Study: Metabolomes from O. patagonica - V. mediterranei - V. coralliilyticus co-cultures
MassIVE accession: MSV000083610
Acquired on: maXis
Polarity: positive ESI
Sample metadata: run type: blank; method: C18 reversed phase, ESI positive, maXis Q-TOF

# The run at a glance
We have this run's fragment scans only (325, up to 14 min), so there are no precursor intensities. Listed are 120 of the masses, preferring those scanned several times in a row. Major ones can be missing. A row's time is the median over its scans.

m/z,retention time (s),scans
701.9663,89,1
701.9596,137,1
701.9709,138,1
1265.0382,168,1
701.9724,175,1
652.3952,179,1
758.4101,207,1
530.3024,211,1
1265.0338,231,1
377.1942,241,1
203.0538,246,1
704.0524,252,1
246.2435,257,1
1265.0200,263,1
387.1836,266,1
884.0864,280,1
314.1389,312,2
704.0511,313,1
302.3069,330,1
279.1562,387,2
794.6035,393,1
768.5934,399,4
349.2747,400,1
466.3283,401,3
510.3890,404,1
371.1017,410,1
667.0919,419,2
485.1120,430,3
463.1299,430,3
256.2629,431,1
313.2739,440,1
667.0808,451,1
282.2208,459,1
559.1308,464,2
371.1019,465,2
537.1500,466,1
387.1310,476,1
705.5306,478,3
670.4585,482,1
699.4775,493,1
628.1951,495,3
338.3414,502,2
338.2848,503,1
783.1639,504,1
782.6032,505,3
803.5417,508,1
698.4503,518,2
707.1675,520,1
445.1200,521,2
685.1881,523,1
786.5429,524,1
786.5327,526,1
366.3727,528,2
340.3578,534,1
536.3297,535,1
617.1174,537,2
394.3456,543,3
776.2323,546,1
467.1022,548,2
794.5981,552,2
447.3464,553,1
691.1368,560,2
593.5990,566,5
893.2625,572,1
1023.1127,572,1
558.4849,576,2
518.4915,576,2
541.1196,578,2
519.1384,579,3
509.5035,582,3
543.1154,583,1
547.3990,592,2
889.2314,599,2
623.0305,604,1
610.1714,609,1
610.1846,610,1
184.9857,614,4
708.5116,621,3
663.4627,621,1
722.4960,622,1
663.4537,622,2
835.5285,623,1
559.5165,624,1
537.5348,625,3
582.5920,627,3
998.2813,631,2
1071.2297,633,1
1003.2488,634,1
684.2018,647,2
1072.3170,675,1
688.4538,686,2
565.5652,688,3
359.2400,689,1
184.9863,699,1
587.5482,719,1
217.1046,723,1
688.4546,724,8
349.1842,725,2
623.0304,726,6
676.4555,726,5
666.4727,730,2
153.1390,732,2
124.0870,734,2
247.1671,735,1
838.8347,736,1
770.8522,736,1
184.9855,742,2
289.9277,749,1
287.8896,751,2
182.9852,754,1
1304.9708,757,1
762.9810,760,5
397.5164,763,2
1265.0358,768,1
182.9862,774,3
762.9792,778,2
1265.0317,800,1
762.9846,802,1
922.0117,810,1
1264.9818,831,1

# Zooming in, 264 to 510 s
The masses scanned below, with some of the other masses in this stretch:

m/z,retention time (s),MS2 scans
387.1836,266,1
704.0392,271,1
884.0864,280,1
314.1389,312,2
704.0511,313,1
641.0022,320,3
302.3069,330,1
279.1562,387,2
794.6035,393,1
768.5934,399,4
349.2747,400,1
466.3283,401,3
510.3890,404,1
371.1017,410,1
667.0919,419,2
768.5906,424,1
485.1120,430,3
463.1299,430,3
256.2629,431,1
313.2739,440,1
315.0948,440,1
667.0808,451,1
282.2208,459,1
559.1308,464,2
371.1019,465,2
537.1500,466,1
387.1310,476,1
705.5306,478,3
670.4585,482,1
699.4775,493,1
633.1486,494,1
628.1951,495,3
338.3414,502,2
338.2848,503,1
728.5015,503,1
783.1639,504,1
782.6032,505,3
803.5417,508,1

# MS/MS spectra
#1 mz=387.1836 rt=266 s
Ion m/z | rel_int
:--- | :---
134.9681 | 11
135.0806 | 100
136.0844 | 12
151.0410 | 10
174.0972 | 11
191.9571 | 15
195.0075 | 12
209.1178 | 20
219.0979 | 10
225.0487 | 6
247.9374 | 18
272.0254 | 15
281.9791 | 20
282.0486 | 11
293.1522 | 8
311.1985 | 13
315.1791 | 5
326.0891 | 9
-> C22H27O6+; most likely C22H26O6 as [M+H]+. No structure assigned. This scan alone may not settle the call.
Peaks:
135.0806 C9H11O+
209.1178 C12H17O3+
293.1522 C20H21O2+ loss of C2H6O4
Possible structures for C22H26O6 [M+H]+ (probability):
CC(C)(c1ccc(OCC(O)COC=O)cc1)c1ccc(OCC2CO2)cc1 0.33
not listed 0.67

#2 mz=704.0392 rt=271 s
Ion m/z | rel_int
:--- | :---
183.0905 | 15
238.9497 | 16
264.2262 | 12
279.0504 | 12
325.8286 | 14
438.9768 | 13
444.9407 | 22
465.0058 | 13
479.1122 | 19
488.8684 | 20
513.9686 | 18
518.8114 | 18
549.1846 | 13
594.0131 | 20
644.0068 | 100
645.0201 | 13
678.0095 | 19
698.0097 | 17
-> Level 4: C25H29BrFKNO14+.
Peaks:
644.0068 C22H24BrKNO14+ loss of C3H5F
645.0201 C23H27BrKO14+ loss of C2H2FN

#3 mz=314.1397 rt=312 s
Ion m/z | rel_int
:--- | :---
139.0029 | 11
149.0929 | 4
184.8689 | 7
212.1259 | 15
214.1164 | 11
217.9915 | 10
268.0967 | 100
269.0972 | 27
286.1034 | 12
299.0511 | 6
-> [M+H]+ of C18H19NO4; best candidate, uncertain: Coumarin 314, CCOC(=O)c1cc2cc3c4c(c2oc1=O)CCCN4CCC3. This scan alone may not settle the call.
Peaks:
268.0967 C16H14NO3+ loss of C2H6O
Possible structures for C18H19NO4 [M+H]+ (probability):
Coumarin 314, CCOC(=O)c1cc2cc3c4c(c2oc1=O)CCCN4CCC3 0.64
not listed 0.36

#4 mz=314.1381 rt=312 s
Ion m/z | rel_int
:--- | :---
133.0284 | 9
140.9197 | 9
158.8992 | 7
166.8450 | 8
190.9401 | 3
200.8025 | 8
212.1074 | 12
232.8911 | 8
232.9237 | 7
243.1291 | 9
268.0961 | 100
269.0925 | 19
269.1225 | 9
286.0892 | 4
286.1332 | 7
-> Likely Coumarin 314, CCOC(=O)c1cc2cc3c4c(c2oc1=O)CCCN4CCC3 (C18H19NO4, [M+H]+).
Peaks:
133.0284 C8H5O2+
212.1074 C14H14NO+
268.0961 C16H14NO3+ loss of C2H6O
Possible structures for C18H19NO4 [M+H]+ (probability):
Coumarin 314, CCOC(=O)c1cc2cc3c4c(c2oc1=O)CCCN4CCC3 0.84
not listed 0.16

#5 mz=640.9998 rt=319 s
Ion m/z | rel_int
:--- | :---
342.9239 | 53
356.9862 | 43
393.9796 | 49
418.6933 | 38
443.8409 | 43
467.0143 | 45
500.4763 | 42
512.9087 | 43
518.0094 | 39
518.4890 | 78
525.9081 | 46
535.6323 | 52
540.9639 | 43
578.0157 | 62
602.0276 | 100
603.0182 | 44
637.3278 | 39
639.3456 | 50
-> Not annotated.

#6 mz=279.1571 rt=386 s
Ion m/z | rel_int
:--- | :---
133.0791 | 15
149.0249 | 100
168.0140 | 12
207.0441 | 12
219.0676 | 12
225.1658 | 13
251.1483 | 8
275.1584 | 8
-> Composition C16H23O4+; not identified further. This scan alone may not settle the call. Some main peaks are unassigned, so the spectrum may be mixed.

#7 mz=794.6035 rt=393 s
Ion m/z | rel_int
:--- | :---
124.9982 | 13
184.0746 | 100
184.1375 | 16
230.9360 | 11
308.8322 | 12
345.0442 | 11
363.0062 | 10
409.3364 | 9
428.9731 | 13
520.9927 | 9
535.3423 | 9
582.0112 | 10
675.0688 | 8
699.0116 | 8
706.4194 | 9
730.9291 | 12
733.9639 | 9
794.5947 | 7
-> [M+H]+ of PC O-38:5, C46H84NO7P (rule-based lipid annotation).

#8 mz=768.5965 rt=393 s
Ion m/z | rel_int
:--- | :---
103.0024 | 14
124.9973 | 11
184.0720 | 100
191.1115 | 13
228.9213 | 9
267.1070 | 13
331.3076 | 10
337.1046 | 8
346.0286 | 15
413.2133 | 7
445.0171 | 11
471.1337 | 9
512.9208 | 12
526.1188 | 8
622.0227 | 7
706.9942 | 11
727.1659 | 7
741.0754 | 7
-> Best ion formula, uncertain: C44H83NO7P+. This scan alone may not settle the call.
Peaks:
103.0024 C3H3O4+
184.0720 C5H15NO4P+

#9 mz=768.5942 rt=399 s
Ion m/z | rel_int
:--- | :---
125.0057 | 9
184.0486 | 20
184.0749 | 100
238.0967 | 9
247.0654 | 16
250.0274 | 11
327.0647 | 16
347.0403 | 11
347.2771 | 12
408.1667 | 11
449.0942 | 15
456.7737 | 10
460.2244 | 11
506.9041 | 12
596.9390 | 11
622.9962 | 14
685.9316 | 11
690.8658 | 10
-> Best ion formula, uncertain: C44H83NO7P+. This scan alone may not settle the call.

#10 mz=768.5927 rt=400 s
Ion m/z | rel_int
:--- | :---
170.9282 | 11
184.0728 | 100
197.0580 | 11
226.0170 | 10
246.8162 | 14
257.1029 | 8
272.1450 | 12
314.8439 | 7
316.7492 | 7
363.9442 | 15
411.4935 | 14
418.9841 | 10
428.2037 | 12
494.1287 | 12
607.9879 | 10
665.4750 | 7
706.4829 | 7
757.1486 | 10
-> Lipid: PC O-36:4 (C44H82NO7P, [M+H]+).
Peaks:
184.0728 C5H15NO4P+
197.0580 C6H14O5P+
272.1450 C20H18N+

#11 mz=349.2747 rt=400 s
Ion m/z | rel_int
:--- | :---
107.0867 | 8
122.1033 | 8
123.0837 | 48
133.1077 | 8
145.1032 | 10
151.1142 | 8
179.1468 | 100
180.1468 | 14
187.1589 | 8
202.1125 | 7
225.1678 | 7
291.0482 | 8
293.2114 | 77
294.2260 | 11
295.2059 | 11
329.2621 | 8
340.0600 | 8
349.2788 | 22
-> Composition C22H37O3+; not identified further. This scan alone may not settle the call. Some main peaks are unassigned, so the spectrum may be mixed.

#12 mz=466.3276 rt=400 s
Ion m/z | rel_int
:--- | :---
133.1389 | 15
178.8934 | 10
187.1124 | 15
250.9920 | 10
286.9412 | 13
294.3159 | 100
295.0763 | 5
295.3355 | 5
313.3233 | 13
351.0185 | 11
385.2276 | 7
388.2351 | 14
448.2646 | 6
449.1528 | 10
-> Tentatively the lipid LPE O-18:1 (C23H48NO6P, [M+H]+). This scan alone may not settle the call.
Peaks:
187.1124 C13H15O+
294.3159 C20H40N+
295.3355 C21H43+

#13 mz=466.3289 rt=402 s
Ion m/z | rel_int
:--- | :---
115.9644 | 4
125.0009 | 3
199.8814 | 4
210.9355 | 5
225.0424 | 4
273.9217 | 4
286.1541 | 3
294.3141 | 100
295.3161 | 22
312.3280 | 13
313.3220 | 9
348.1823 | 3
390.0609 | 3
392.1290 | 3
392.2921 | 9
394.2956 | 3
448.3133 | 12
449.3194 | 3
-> Composition C23H49NO6P+; not identified further. This scan alone may not settle the call.
Peaks:
294.3141 C20H40N+
312.3280 C20H42NO+
392.2921 C20H43NO4P+ loss of C3H6O2

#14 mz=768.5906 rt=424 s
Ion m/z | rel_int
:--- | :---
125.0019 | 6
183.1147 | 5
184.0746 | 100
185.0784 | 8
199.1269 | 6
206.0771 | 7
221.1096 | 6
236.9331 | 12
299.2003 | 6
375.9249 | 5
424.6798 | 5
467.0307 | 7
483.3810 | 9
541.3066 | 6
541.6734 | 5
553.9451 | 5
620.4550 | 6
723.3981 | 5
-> ether phosphatidylcholine; PC O-36:4; C44H82NO7P; [M+H]+.
Peaks:
183.1147 C7H20O3P+
483.3810 C25H56O6P+

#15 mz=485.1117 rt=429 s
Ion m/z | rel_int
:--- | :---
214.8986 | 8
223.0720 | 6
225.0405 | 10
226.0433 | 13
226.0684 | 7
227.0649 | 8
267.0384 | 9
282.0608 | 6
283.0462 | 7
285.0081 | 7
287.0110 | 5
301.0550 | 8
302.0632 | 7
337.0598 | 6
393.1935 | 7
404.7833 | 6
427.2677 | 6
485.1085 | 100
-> Reads as siloxane background ion.

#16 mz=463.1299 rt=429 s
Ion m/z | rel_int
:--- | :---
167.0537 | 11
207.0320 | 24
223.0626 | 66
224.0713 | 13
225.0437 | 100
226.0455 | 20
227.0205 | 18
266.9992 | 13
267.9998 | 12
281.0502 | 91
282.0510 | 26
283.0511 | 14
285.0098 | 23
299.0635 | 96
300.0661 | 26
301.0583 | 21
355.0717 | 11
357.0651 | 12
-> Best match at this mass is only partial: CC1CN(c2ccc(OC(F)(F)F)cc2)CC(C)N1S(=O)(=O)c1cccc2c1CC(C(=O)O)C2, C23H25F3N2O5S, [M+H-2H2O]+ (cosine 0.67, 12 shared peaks).

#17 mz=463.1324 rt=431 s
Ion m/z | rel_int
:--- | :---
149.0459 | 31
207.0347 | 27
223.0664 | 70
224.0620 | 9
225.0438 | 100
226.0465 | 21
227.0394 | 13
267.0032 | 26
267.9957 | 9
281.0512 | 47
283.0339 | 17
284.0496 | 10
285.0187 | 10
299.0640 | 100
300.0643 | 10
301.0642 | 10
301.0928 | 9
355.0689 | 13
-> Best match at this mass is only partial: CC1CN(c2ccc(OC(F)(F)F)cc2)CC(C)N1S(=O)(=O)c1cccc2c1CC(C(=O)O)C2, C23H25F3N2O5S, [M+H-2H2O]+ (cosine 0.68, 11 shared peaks).

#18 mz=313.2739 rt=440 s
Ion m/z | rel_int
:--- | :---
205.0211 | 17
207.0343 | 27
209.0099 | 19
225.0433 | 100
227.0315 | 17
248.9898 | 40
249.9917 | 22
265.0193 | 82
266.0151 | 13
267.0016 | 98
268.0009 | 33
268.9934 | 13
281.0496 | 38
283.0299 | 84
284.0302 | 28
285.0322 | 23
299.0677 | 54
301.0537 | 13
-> Reads as siloxane background ion.

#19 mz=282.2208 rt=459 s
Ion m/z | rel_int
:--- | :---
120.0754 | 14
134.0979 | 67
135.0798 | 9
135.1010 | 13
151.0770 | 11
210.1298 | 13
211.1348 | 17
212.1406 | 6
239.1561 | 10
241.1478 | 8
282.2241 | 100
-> [M+H]+ of C20H27N; best candidate, uncertain: DBDPA, CC(C)(C)c1ccc(Nc2ccc(C(C)(C)C)cc2)cc1. This scan alone may not settle the call.
Peaks:
134.0979 C9H12N+
282.2241 C20H28N+ (precursor)
Possible structures for C20H27N [M+H]+ (probability):
DBDPA, CC(C)(C)c1ccc(Nc2ccc(C(C)(C)C)cc2)cc1 0.67
not listed 0.33

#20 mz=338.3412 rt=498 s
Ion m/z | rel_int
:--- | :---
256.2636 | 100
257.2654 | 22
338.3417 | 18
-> C22H44NO+; most likely C22H43NO as [M+H]+. No structure assigned. This scan alone may not settle the call.
Peaks:
256.2636 C16H34NO+ loss of C6H10
338.3417 C22H44NO+ (precursor)
Possible structures for C22H43NO [M+H]+ (probability):
N-cyclohexylhexadecanamide, CCCCCCCCCCCCCCCC(=O)NC1CCCCC1 0.31
not listed 0.69

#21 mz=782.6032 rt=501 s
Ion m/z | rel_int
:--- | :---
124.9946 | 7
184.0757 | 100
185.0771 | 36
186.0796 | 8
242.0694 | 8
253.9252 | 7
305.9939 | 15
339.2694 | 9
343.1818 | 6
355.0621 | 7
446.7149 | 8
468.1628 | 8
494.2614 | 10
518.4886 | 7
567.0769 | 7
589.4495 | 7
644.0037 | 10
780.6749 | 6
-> Best ion formula, uncertain: C45H85NO7P+. Likely class: Glycerophospholipids.
Peaks:
184.0757 C12H10NO+
339.2694 C24H35O+

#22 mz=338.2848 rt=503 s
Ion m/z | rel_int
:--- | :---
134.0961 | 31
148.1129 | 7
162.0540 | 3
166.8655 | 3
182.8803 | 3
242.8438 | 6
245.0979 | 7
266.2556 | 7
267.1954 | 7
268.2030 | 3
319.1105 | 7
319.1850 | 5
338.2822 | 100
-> Low-mass fragments fit 148.1129 C10H14N+. Formula candidates: C24H36N+, score 0.15.

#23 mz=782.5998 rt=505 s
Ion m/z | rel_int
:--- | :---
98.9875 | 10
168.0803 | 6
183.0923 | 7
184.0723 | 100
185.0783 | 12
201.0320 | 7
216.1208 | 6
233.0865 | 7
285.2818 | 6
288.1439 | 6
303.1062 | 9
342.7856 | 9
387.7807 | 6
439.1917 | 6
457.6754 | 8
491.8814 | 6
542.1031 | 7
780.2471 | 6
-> Best ion formula, uncertain: C45H85NO7P+. This scan alone may not settle the call.
Peaks:
168.0803 C12H10N+
184.0723 C5H15NO4P+

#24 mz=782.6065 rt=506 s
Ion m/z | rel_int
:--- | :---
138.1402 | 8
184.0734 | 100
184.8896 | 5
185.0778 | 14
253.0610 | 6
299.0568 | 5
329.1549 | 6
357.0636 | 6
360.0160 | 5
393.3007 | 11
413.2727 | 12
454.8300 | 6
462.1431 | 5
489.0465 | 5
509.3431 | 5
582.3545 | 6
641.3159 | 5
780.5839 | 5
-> Best ion formula, uncertain: C45H85NO7P+.
Peaks:
184.0734 C5H15NO4P+
253.0610 C12H14O4P+
393.3007 C24H41O4+
509.3431 C29H50O5P+

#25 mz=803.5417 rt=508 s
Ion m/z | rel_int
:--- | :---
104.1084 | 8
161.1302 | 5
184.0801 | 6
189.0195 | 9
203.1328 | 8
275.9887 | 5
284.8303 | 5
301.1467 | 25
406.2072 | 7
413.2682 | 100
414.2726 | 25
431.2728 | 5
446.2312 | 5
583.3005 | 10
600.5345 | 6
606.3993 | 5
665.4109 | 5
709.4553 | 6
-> Composition C48H76NaO8+; not identified further. Likely class: Steroids and steroid derivatives.

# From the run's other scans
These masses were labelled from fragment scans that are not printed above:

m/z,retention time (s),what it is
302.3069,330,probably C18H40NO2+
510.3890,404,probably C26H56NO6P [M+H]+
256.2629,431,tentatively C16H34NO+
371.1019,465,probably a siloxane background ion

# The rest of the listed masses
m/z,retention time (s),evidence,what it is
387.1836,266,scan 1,probably C22H26O6 [M+H]+
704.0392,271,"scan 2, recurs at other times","C25H29BrFKNO14+ (perhaps background, or a peak's tail)"
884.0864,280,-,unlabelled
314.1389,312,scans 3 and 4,"likely Coumarin 314, C18H19NO4 [M+H]+, usually a lab contaminant"
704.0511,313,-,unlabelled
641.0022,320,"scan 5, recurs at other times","unlabelled (perhaps background, or a peak's tail)"
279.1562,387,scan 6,probably C16H23O4+ (the spectrum may be mixed)
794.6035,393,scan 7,"PC O-38:5, C46H84NO7P [M+H]+"
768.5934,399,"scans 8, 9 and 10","PC O-36:4, C44H82NO7P [M+H]+"
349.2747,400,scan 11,probably C22H37O3+ (the spectrum may be mixed)
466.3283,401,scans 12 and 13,"tentatively LPE O-18:1, C23H48NO6P [M+H]+"
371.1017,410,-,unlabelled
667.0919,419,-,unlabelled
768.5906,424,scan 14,"PC O-36:4, C44H82NO7P [M+H]+"
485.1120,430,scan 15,probably a siloxane background ion
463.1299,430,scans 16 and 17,unlabelled
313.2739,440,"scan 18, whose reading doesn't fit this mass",unlabelled
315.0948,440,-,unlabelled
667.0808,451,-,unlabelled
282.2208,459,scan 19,"tentatively DBDPA, C20H27N [M+H]+, usually a lab contaminant"
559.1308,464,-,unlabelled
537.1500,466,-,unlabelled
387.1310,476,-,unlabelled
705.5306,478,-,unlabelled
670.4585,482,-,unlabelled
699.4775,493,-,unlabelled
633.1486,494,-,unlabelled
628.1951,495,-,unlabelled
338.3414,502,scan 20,probably C22H43NO [M+H]+
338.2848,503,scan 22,unlabelled
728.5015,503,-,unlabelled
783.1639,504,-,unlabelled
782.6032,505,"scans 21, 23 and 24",tentatively C45H85NO7P+
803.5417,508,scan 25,C48H76NaO8+